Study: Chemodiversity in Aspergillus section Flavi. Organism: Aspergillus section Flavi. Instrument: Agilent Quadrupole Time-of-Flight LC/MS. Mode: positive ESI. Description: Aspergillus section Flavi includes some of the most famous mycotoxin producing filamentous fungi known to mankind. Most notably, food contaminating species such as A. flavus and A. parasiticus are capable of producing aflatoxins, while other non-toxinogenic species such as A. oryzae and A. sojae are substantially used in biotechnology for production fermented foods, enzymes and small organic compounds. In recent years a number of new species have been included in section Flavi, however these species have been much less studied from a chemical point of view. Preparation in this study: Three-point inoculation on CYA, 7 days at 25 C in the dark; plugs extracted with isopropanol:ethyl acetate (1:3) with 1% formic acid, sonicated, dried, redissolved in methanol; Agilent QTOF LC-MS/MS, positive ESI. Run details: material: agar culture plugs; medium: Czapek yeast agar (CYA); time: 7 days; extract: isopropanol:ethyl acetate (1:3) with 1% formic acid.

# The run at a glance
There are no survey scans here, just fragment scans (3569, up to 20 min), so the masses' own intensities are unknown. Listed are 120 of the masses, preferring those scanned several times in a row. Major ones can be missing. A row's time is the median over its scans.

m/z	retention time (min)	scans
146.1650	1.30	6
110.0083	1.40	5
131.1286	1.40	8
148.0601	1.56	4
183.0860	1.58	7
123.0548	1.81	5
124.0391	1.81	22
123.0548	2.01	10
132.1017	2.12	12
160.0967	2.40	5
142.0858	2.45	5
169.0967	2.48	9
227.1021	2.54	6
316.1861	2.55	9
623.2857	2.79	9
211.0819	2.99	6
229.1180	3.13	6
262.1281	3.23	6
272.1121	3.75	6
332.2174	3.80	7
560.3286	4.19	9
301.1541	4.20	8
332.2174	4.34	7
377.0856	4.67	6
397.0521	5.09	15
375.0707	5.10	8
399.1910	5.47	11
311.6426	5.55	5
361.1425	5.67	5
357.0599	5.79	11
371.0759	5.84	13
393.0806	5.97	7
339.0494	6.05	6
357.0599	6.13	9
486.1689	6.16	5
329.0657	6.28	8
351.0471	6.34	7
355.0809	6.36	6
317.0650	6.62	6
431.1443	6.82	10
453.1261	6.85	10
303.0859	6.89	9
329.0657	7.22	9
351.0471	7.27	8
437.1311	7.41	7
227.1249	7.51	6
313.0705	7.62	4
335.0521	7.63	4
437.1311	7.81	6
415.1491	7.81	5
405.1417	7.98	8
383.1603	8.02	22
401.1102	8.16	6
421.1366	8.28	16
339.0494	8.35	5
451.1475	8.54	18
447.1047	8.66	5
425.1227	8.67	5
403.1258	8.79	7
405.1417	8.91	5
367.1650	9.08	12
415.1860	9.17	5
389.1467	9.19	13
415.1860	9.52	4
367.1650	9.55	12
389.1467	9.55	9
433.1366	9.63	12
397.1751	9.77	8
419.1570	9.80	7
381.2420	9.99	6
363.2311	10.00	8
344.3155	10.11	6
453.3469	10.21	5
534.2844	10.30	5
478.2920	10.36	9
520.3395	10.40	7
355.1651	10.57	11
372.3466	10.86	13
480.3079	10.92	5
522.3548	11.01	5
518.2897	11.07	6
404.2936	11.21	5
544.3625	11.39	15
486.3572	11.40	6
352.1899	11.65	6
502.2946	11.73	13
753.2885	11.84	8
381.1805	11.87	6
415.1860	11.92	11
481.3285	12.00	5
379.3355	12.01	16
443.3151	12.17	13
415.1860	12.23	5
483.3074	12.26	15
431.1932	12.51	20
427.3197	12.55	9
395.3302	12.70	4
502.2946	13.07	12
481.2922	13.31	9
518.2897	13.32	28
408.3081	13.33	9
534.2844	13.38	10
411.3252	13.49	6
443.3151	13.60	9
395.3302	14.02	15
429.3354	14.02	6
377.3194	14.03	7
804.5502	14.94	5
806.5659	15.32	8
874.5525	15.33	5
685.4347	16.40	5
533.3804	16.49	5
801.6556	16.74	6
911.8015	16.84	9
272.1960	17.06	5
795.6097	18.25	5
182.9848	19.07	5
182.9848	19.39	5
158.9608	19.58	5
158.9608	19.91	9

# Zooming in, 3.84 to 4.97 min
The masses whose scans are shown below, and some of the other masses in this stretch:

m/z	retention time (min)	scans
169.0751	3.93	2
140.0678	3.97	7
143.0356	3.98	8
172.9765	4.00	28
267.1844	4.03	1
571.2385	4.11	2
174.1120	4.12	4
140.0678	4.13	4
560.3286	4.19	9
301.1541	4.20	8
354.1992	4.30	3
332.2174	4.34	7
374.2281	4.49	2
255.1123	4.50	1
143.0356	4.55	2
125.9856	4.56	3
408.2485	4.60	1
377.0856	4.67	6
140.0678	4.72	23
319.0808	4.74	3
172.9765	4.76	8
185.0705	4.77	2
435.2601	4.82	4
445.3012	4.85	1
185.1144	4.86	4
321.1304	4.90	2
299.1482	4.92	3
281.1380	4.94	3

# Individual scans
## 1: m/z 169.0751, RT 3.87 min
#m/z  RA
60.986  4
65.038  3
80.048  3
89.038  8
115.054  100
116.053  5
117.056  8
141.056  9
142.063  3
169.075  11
Tentatively Norharman, c1ccc2c(c1)[nH]c1cnccc12 (C11H8N2, [M+H]+). Likely class: Indoles and derivatives.
Candidates for C11H8N2 [M+H]+, with the chance of each: Norharman, c1ccc2c(c1)[nH]c1cnccc12: 0.57; 5-Carboline, c1ccc2c(c1)[nH]c1ccncc12: 0.05; other: 0.38
Peak formulas, by exact mass: 89.038 C7H5+ (C4H4N2 lost); 115.054 C9H7+ (C2H2N2 lost); 169.075 C11H9N2+ (precursor)

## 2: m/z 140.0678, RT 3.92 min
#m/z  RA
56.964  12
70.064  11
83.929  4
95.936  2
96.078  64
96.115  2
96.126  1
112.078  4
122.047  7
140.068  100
C5H11NNaO2+; most likely C5H11NO2 as [M+Na]+. No structure assigned. A better scan would help confirm this.
Peak formulas, by exact mass: 96.078 C4H11NNa+ (CO2 lost); 140.068 C5H11NNaO2+ (precursor)

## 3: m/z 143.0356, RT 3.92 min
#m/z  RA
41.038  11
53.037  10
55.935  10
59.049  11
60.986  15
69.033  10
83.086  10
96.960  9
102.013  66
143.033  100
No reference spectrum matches. No confident formula. Fragments with one fitting formula: 41.038 C3H5+.

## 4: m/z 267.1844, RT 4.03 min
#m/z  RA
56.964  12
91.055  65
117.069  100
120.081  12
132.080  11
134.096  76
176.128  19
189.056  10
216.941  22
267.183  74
The ion at 134.096 would be the monomer if this is a proton-bound dimer. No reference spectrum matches. No confident formula. Fragments with one fitting formula: 134.096 C9H12N+, 120.081 C8H10N+.

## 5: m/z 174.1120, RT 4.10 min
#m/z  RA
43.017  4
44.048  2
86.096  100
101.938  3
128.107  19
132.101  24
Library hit: N-acetyl-l-leucine; C8H15NO3; [M+H]+; O=C(C)NC(CC(C)C)C(=O)O. The spectrum does not separate it from N-Acetyl-D-allo-isoleucine (CCC(C)C(N=C(C)O)C(=O)O).
Peak formulas, by exact mass: 44.048 C2H6N+; 86.096 C5H12N+ (C3H4O3 lost); 128.107 C7H14NO+ (CH2O2 lost); 132.101 C6H14NO2+ (C2H2O lost)

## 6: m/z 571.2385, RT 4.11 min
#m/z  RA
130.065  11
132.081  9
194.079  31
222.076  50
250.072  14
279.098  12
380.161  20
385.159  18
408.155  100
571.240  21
Tentatively TMC-2A, COc1c(O)cc2c(c1O)CN(C(=O)C(N)Cc1c[nH]c3ccccc13)C(C(=O)NC(CC(CO)CO)C(=O)O)C2 or a related isomer (C28H34N4O9, [M+H]+). Likely class: Carboxylic acids and derivatives.
Peak formulas, by exact mass: 130.065 C9H8N+; 132.081 C9H10N+; 194.079 C8H10N4O2+•; 222.076 C11H12NO4+; 279.098 C13H15N2O5+; 385.159 C17H25N2O8+; 408.155 C22H22N3O5+; 571.240 C28H35N4O9+ (precursor)

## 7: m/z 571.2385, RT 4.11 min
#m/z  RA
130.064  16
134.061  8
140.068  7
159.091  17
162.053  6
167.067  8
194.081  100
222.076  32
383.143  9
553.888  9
C28H35N4O9+; most likely C28H34N4O9 as [M+H]+. No structure assigned. Likely class: Carboxylic acids and derivatives.
Candidates for C28H34N4O9 [M+H]+, with the chance of each: TMC-2A, COc1c(O)cc2c(c1O)CN(C(=O)C(N)Cc1c[nH]c3ccccc13)C(C(=O)NC(CC(CO)CO)C(=O)O)C2: 0.50; COc1cc2c(c(O)c1O)CC(C(=O)NC(CC(CO)CO)C(=O)O)N(C(=O)C(N)Cc1c[nH]c3ccccc13)C2 (in silico): 0.04; other: 0.46
Peak formulas, by exact mass: 130.064 C9H8N+; 134.061 C8H8NO+; 159.091 C10H11N2+; 167.067 C4H11N2O5+; 194.081 C10H12NO3+; 222.076 C11H12NO4+; 383.143 C17H23N2O8+

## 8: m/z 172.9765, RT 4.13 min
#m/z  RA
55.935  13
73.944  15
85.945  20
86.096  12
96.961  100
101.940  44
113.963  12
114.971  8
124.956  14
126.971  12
Likely inorganic or metal-containing ion.

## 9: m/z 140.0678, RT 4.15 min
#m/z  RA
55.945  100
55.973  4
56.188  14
Tentative composition C5H11NNaO2+. A better scan would help confirm this. Much of the strong signal is not assigned to this ion.

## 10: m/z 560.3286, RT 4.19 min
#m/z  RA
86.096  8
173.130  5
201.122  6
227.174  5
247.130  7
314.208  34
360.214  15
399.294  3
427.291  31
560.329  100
Tentatively CCC(C)C(NC(=O)C(N)CC(C)C)C(=O)NC(CO)C(=O)NC(CC(=O)O)C(=O)NC(CC(C)C)C(=O)O or a related isomer (C25H45N5O9, [M+H]+).
Peak formulas, by exact mass: 86.096 C5H12N+; 201.122 C9H17N2O3+; 227.174 C12H23N2O2+; 247.130 C13H17N3O2+•; 399.294 C20H39N4O4+; 427.291 C21H39N4O5+; 560.329 C25H46N5O9+ (precursor)

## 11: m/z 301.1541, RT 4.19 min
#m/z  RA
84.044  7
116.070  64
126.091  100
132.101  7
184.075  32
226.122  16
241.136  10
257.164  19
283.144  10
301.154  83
Level 4: C17H20N2O3 | [M+H]+.
Peak formulas, by exact mass: 84.044 C4H6NO+; 116.070 C5H10NO2+; 126.091 C7H12NO+; 132.101 C6H14NO2+; 184.075 C12H10NO+; 226.122 C15H16NO+ (C2H5NO2 lost); 257.164 C16H21N2O+ (CO2 lost); 283.144 C17H19N2O2+ (H2O lost); 301.154 C17H21N2O3+ (precursor)

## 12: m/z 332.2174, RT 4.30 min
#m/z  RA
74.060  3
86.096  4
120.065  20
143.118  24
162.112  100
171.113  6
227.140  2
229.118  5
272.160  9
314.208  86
C15H30N3O5+; most likely C15H29N3O5 as [M+H]+. No structure assigned. Likely class: Carboxylic acids and derivatives.
Peak formulas, by exact mass: 86.096 C5H12N+; 120.065 C4H10NO3+; 143.118 C7H15N2O+; 162.112 C7H16NO3+; 171.113 C8H15N2O2+; 229.118 C10H17N2O4+; 272.160 C12H22N3O4+ (C3H8O lost); 314.208 C15H28N3O4+ (H2O lost)

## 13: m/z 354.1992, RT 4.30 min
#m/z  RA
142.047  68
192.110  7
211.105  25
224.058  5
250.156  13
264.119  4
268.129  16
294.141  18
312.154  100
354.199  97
Appears at about the same time as scan 12, and the two masses fit one molecule, C15H29N3O5, as [M+H]+ there and [M+Na]+ here. That would make the ion C15H29N3NaO5+.

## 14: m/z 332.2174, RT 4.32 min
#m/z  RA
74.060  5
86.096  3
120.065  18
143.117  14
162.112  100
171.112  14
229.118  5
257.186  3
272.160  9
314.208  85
C15H30N3O5+; most likely C15H29N3O5 as [M+H]+. No structure assigned. Likely class: Carboxylic acids and derivatives.
Peak formulas, by exact mass: 74.060 C3H8NO+; 120.065 C4H10NO3+; 143.117 C7H15N2O+; 162.112 C7H16NO3+; 171.112 C8H15N2O2+; 229.118 C10H17N2O4+; 272.160 C12H22N3O4+ (C3H8O lost); 314.208 C15H28N3O4+ (H2O lost)

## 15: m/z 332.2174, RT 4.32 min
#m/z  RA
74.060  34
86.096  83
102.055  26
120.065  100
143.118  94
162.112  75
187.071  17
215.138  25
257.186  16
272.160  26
C15H30N3O5+; most likely C15H29N3O5 as [M+H]+. No structure assigned. Likely class: Carboxylic acids and derivatives.
Peak formulas, by exact mass: 74.060 C3H8NO+; 86.096 C5H12N+; 102.055 C4H8NO2+; 120.065 C4H10NO3+; 143.118 C7H15N2O+; 162.112 C7H16NO3+; 187.071 C7H11N2O4+; 215.138 C10H19N2O3+; 257.186 C13H25N2O3+ (C2H5NO2 lost); 272.160 C12H22N3O4+ (C3H8O lost)

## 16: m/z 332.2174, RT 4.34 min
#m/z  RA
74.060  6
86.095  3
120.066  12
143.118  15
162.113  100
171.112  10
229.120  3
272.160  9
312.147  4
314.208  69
C15H30N3O5+; most likely C15H29N3O5 as [M+H]+. No structure assigned. Likely class: Carboxylic acids and derivatives.
Peak formulas, by exact mass: 74.060 C3H8NO+; 120.066 C4H10NO3+; 143.118 C7H15N2O+; 162.113 C7H16NO3+; 171.112 C8H15N2O2+; 272.160 C12H22N3O4+ (C3H8O lost)

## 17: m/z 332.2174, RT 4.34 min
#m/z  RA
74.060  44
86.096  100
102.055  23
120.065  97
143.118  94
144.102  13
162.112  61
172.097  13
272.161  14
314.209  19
C15H30N3O5+; most likely C15H29N3O5 as [M+H]+. No structure assigned. Likely class: Carboxylic acids and derivatives.
Peak formulas, by exact mass: 74.060 C3H8NO+; 86.096 C5H12N+; 102.055 C4H8NO2+; 120.065 C4H10NO3+; 143.118 C7H15N2O+; 144.102 C7H14NO2+; 162.112 C7H16NO3+; 172.097 C8H14NO3+

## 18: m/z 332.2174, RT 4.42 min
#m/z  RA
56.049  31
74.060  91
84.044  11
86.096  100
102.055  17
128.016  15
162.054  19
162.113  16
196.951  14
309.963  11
C15H30N3O5+; most likely C15H29N3O5 as [M+H]+. No structure assigned. Likely class: Carboxylic acids and derivatives.
Peak formulas, by exact mass: 56.049 C3H6N+; 74.060 C3H8NO+; 84.044 C4H6NO+; 86.096 C5H12N+; 102.055 C4H8NO2+; 162.054 C9H8NO2+; 162.113 C7H16NO3+

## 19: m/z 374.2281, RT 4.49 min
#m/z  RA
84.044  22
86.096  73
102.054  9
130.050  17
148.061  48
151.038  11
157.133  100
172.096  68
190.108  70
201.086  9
C17H32N3O6+; most likely C17H31N3O6 as [M+H]+. No structure assigned. Likely class: Polypeptides.
Peak formulas, by exact mass: 84.044 C4H6NO+; 86.096 C5H12N+; 102.054 C4H8NO2+; 130.050 C5H8NO3+; 148.061 C5H10NO4+; 151.038 C8H7O3+; 157.133 C8H17N2O+; 172.096 C8H14NO3+; 190.108 C8H16NO4+; 201.086 C8H13N2O4+

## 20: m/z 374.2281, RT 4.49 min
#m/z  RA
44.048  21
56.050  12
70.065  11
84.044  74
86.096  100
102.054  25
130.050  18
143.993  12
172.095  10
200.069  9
Tentative composition C17H32N3O6+.
Candidates for C17H31N3O6 [M+H]+, with the chance of each: Leu-Leu-Glu, CC(C)CC(N)C(=O)NC(CC(C)C)C(=O)NC(CCC(=O)O)C(=O)O: 0.13; Leu-Glu-Ile, CCC(C)C(NC(=O)C(CCC(=O)O)NC(=O)C(N)CC(C)C)C(=O)O: 0.08; Ile-Glu-Ile, CCC(C)C(N)C(=O)NC(CCC(=O)O)C(=O)NC(C(=O)O)C(C)CC: 0.06; Leu-Glu-Leu, CC(C)CC(N)C(=O)NC(CCC(=O)O)C(=O)NC(CC(C)C)C(=O)O: 0.06; other: 0.67
Peak formulas, by exact mass: 44.048 C2H6N+; 56.050 C3H6N+; 70.065 C4H8N+; 84.044 C4H6NO+; 86.096 C5H12N+; 102.054 C4H8NO2+; 130.050 C5H8NO3+; 200.069 C12H10NO2+

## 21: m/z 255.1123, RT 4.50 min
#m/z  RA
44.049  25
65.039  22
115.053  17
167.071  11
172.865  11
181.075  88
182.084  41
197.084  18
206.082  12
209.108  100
C15H15N2O2+; most likely C15H14N2O2 as [M+H]+. No structure assigned.
Candidates for C15H14N2O2 [M+H]+, with the chance of each: O=C(O)CCCc1nccc2c1[nH]c1ccccc12 (in silico): 0.13; Oxopropaline G, Cc1cnc(C(=O)CCO)c2[nH]c3ccccc3c12: 0.04; other: 0.83
Peak formulas, by exact mass: 44.049 C2H6N+; 65.039 C5H5+; 115.053 C9H7+; 181.075 C12H9N2+ (C3H6O2 lost); 182.084 C12H10N2+•; 197.084 C13H11NO+•

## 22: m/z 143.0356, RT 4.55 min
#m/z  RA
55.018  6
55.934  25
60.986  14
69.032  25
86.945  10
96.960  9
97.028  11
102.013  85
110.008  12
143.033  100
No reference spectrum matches. No confident formula. Fragments with one fitting formula: 97.028 C5H5O2+, 55.018 C3H3O+.

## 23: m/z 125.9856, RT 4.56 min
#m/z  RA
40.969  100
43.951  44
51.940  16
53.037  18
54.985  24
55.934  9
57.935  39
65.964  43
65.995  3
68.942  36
Likely inorganic or metal-containing ion.

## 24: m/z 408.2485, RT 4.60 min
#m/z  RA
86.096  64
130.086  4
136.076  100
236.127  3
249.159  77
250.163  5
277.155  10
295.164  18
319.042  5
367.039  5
Tentatively Tyr-Leu-Ile, CCC(C)C(NC(=O)C(CC(C)C)NC(=O)C(N)Cc1ccc(O)cc1)C(=O)O or a related isomer (C21H33N3O5, [M+H]+).
Candidates for C21H33N3O5 [M+H]+, with the chance of each: Tyr-Leu-Leu, CC(C)CC(NC(=O)C(CC(C)C)NC(=O)C(N)Cc1ccc(O)cc1)C(=O)O: 0.04; Tyr-Leu-Ile, CCC(C)C(NC(=O)C(CC(C)C)NC(=O)C(N)Cc1ccc(O)cc1)C(=O)O: 0.04; Neurotensin 11-13, CCC(C)C(NC(=O)C(N)Cc1ccc(O)cc1)C(=O)NC(CC(C)C)C(=O)O: 0.03; Leu-Tyr-Ile, CCC(C)C(NC(=O)C(Cc1ccc(O)cc1)NC(=O)C(N)CC(C)C)C(=O)O: 0.03; other: 0.86
Peak formulas, by exact mass: 86.096 C5H12N+; 136.076 C8H10NO+; 249.159 C14H21N2O2+; 277.155 C15H21N2O3+; 295.164 C15H23N2O4+

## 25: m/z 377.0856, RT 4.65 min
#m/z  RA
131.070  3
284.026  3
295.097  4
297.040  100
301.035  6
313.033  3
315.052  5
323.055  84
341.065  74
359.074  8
C18H17O9+; most likely C18H16O9 as [M+H]+. No structure assigned.
Candidates for C18H16O9 [M+H]+, with the chance of each: O=C1c2cc(O)cc(O)c2C(=O)c2c1cc(O)c(C(CO)C(O)CO)c2O (in silico): 0.14; other: 0.86
Peak formulas, by exact mass: 297.040 C16H9O6+; 301.035 C15H9O7+ (C3H8O2 lost); 323.055 C18H11O6+ (3 H2O lost); 341.065 C18H13O7+ (2 H2O lost); 359.074 C18H15O8+ (H2O lost)

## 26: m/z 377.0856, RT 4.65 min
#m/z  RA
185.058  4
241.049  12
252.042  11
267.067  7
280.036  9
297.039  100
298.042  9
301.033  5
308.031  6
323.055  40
C18H17O9+; most likely C18H16O9 as [M+H]+. No structure assigned. A better scan would help confirm this.
Candidates for C18H16O9 [M+H]+, with the chance of each: O=C1c2cc(O)cc(O)c2C(=O)c2c1cc(O)c(C(CO)C(O)CO)c2O (in silico): 0.13; other: 0.87
Peak formulas, by exact mass: 241.049 C14H9O4+; 252.042 C15H8O4+•; 297.039 C16H9O6+; 301.033 C15H9O7+ (C3H8O2 lost); 323.055 C18H11O6+ (3 H2O lost)

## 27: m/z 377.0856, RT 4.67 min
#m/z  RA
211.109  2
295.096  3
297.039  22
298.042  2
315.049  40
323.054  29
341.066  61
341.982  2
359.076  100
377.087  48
The ion is C18H17O9+.
Peak formulas, by exact mass: 297.039 C16H9O6+; 315.049 C16H11O7+ (C2H6O2 lost); 323.054 C18H11O6+ (3 H2O lost); 341.066 C18H13O7+ (2 H2O lost); 359.076 C18H15O8+ (H2O lost); 377.087 C18H17O9+ (precursor)

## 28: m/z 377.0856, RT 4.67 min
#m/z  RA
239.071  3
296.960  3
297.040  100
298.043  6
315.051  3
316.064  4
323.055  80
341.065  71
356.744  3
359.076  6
C18H17O9+; most likely C18H16O9 as [M+H]+. No structure assigned.
Candidates for C18H16O9 [M+H]+, with the chance of each: O=C1c2cc(O)cc(O)c2C(=O)c2c1cc(O)c(C(CO)C(O)CO)c2O (in silico): 0.14; other: 0.86
Peak formulas, by exact mass: 297.040 C16H9O6+; 323.055 C18H11O6+ (3 H2O lost); 341.065 C18H13O7+ (2 H2O lost); 359.076 C18H15O8+ (H2O lost)

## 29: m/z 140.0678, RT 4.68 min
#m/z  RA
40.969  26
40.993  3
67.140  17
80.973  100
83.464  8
Tentative composition C5H11NNaO2+. A better scan would help confirm this. Much of the strong signal is not assigned to this ion.

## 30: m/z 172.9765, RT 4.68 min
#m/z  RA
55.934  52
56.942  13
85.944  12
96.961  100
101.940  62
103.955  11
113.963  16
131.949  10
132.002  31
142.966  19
Likely inorganic or metal-containing ion.

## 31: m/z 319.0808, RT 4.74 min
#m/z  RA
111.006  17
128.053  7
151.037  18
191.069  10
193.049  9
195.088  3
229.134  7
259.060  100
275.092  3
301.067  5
C16H15O7+; most likely C16H14O7 as [M+H]+. No structure assigned. A better scan would help confirm this.
Candidates for C16H14O7 [M+H]+, with the chance of each: SEK-4b, Cc1cc(O)cc2c1C(=O)CC(O)(Cc1cc(O)cc(=O)o1)O2: 0.36; Cc1cc(O)cc2oc(CC(=O)CC(=O)CC(=O)O)cc(=O)c12: 0.05; CC1(O)CC(=O)c2c(Cc3cc(O)cc(=O)o3)cc(O)cc2O1: 0.03; other: 0.56
Peak formulas, by exact mass: 191.069 C11H11O3+; 193.049 C10H9O4+; 259.060 C14H11O5+ (C2H4O2 lost)

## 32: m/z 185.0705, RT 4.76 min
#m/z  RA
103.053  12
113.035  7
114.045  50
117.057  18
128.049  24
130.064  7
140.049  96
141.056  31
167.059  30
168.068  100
C11H9N2O+; most likely C11H8N2O as [M+H]+. No structure assigned.
Candidates, with the chance of each: [O-][n+]1ccc2c(c1)[nH]c1ccccc12 as [M+H]+ (in silico): 0.07; 1-hydroxy-9H-pyrido[2,3-b]indol-1-ium, O[n+]1cccc2c3ccccc3[nH]c21 as [M+H]+: 0.06; other: 0.87
Peak formulas, by exact mass: 103.053 C8H7+ (C3H2N2O lost); 114.045 C9H6+•; 117.057 C8H7N+•; 128.049 C9H6N+ (C2H3NO lost); 130.064 C9H8N+ (C2HNO lost); 140.049 C10H6N+ (CH3NO lost); 141.056 C10H7N+•; 167.059 C11H7N2+ (H2O lost); 168.068 C11H8N2+•

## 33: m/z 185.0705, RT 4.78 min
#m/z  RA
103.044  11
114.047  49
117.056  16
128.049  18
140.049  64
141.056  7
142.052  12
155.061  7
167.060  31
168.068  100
C11H9N2O+; most likely C11H8N2O as [M+H]+. No structure assigned.
Candidates, with the chance of each: [O-][n+]1ccc2c(c1)[nH]c1ccccc12 as [M+H]+ (in silico): 0.07; 1-hydroxy-9H-pyrido[2,3-b]indol-1-ium, O[n+]1cccc2c3ccccc3[nH]c21 as [M+H]+: 0.06; other: 0.87
Peak formulas, by exact mass: 114.047 C9H6+•; 117.056 C8H7N+•; 128.049 C9H6N+ (C2H3NO lost); 140.049 C10H6N+ (CH3NO lost); 142.052 C9H6N2+•; 167.060 C11H7N2+ (H2O lost); 168.068 C11H8N2+•

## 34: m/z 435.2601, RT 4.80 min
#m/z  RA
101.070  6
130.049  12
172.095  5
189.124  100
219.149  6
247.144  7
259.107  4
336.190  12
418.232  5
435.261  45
C22H35N4O5+; most likely C22H34N4O5 as [M+H]+. No structure assigned.
Candidates for C22H34N4O5 [M+H]+, with the chance of each: CC(C)OC(=O)C(CCC(N)=O)NC(=O)C(Cc1ccccc1)NC(=O)C(N)C(C)C (in silico): 0.11; other: 0.89
Peak formulas, by exact mass: 101.070 C4H9N2O+; 130.049 C5H8NO3+; 189.124 C8H17N2O3+; 219.149 C13H19N2O+; 247.144 C14H19N2O2+; 259.107 C14H15N2O3+; 336.190 C17H26N3O4+ (C5H9NO lost); 418.232 C22H32N3O5+ (NH3 lost); 435.261 C22H35N4O5+ (precursor)

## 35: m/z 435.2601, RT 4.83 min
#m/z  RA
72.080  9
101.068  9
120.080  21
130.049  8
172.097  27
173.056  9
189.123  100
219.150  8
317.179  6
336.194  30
C22H35N4O5+; most likely C22H34N4O5 as [M+H]+. No structure assigned. Likely class: Carboxylic acids and derivatives.
Candidates for C22H34N4O5 [M+H]+, with the chance of each: CC(C)OC(=O)C(CCC(N)=O)NC(=O)C(Cc1ccccc1)NC(=O)C(N)C(C)C (in silico): 0.11; other: 0.89
Peak formulas, by exact mass: 72.080 C4H10N+; 120.080 C8H10N+; 130.049 C5H8NO3+; 172.097 C8H14NO3+; 173.056 C6H9N2O4+; 189.123 C8H17N2O3+; 219.150 C13H19N2O+

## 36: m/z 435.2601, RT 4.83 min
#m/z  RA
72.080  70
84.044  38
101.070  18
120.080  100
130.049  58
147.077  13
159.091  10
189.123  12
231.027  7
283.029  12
C22H35N4O5+; most likely C22H34N4O5 as [M+H]+. No structure assigned. Likely class: Carboxylic acids and derivatives.
Peak formulas, by exact mass: 72.080 C4H10N+; 84.044 C4H6NO+; 101.070 C4H9N2O+; 120.080 C8H10N+; 130.049 C5H8NO3+; 147.077 C5H11N2O3+; 159.091 C10H11N2+; 189.123 C8H17N2O3+

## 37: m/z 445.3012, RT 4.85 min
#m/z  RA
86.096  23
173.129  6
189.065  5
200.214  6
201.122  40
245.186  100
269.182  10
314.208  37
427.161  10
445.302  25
Tentative composition C21H41N4O6+.
Peak formulas, by exact mass: 86.096 C5H12N+; 173.129 C8H17N2O2+; 189.065 C10H9N2O2+; 201.122 C9H17N2O3+; 245.186 C12H25N2O3+; 269.182 C9H25N4O5+; 445.302 C21H41N4O6+ (precursor)

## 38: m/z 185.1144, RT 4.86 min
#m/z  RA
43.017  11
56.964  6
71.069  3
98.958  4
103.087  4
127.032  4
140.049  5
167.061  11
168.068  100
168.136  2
Likely inorganic or metal-containing ion. A better scan would help confirm this.

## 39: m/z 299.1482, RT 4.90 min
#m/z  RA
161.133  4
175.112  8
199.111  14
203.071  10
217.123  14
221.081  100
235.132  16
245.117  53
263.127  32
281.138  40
C15H23O6+; most likely C15H22O6 as [M+H]+. No structure assigned.
Peak formulas, by exact mass: 175.112 C12H15O+; 199.111 C14H15O+; 217.123 C14H17O2+; 221.081 C12H13O4+; 235.132 C14H19O3+ (CH2O2 + H2O lost); 245.117 C15H17O3+ (3 H2O lost); 263.127 C15H19O4+ (2 H2O lost); 281.138 C15H21O5+ (H2O lost)

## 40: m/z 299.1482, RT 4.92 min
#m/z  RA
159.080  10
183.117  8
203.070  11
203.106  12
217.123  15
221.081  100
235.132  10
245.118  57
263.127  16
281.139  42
C15H23O6+; most likely C15H22O6 as [M+H]+. No structure assigned.
Peak formulas, by exact mass: 159.080 C11H11O+; 183.117 C14H15+; 203.070 C12H11O3+; 203.106 C13H15O2+; 221.081 C12H13O4+; 235.132 C14H19O3+ (CH2O2 + H2O lost); 245.118 C15H17O3+ (3 H2O lost); 263.127 C15H19O4+ (2 H2O lost)

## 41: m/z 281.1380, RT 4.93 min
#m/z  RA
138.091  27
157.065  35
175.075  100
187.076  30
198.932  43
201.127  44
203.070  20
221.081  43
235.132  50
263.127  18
Comes out with scan 39, and the two masses fit one molecule, C15H22O6, as [M+H]+ there and [M+H-H2O]+ here. So this ion is probably C15H21O5+.
Candidates for C15H20O5 [M+H]+, with the chance of each: CC(C)C1CCC2=C(C(=O)OC2)C1C=C(CO)C(=O)O: 0.12; aspergilloid C, CC(C)C1CCC(C(=O)O)C2C(=O)CC(C(=O)O)=CC12: 0.05; other: 0.83
Peak formulas, by exact mass: 175.075 C11H11O2+; 187.076 C12H11O2+; 201.127 C14H17O+ (CH4O4 lost); 203.070 C12H11O3+; 221.081 C12H13O4+ (C3H8O lost); 235.132 C14H19O3+ (CH2O2 lost); 263.127 C15H19O4+ (H2O lost)

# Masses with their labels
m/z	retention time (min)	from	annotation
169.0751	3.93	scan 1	tentatively Norharman, C11H8N2 [M+H]+
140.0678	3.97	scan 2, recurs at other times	probably C5H11NO2 [M+Na]+ (perhaps background, or a peak's tail)
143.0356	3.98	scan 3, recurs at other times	no label (perhaps background, or a peak's tail)
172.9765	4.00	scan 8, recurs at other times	probably an inorganic or metal-containing ion (perhaps background, or a peak's tail)
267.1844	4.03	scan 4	no label
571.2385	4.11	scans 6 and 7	tentatively TMC-2A or an isomer, C28H34N4O9 [M+H]+
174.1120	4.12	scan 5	putatively N-acetyl-l-leucine or an isomer, C8H15NO3 [M+H]+
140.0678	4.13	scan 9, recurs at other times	tentatively C5H11NNaO2+ (the spectrum may be mixed) (perhaps background, or a peak's tail)
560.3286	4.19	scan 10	tentatively CCC(C)C(NC(=O)C(N)CC(C)C)C(=O)NC(CO)C(=O)NC(CC(=O)O)C(=O)NC(CC(C)C)C(=O)O or an isomer, C25H45N5O9 [M+H]+
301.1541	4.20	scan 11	probably C17H20N2O3 [M+H]+
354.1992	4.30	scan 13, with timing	probably [M+Na]+ of the molecule that gives 332.2174 (C15H29N3O5)
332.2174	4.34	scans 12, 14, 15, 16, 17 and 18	probably C15H29N3O5 [M+H]+
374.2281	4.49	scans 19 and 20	probably C17H31N3O6 [M+H]+
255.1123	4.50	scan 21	probably C15H14N2O2 [M+H]+
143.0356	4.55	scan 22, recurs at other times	no label (perhaps background, or a peak's tail)
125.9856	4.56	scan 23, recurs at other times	probably an inorganic or metal-containing ion (perhaps background, or a peak's tail)
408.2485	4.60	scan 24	tentatively Tyr-Leu-Ile or an isomer, C21H33N3O5 [M+H]+
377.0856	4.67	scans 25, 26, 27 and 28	probably C18H16O9 [M+H]+
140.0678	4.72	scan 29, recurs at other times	tentatively C5H11NNaO2+ (the spectrum may be mixed) (perhaps background, or a peak's tail)
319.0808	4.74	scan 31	probably C16H14O7 [M+H]+
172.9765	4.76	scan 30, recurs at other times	probably an inorganic or metal-containing ion (perhaps background, or a peak's tail)
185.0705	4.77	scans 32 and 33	probably C11H8N2O [M+H]+
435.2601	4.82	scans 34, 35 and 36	probably C22H34N4O5 [M+H]+
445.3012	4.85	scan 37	tentatively C21H41N4O6+
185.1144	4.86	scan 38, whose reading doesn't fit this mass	no label
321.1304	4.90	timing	probably [M+Na]+ of the molecule that gives 299.1482 (C15H22O6)
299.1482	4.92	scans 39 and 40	probably C15H22O6 [M+H]+
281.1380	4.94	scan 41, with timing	probably [M+H-H2O]+ of the molecule that gives 299.1482 (C15H22O6)

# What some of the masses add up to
- At 4.34 min, 2 masses probably come from one molecule, C15H29N3O5: 332.2174 [M+H]+ and 354.1992 [M+Na]+.
- At 4.92 min, 3 masses probably come from one molecule, C15H22O6: 299.1482 [M+H]+, 321.1304 [M+Na]+ and 281.1380 [M+H-H2O]+.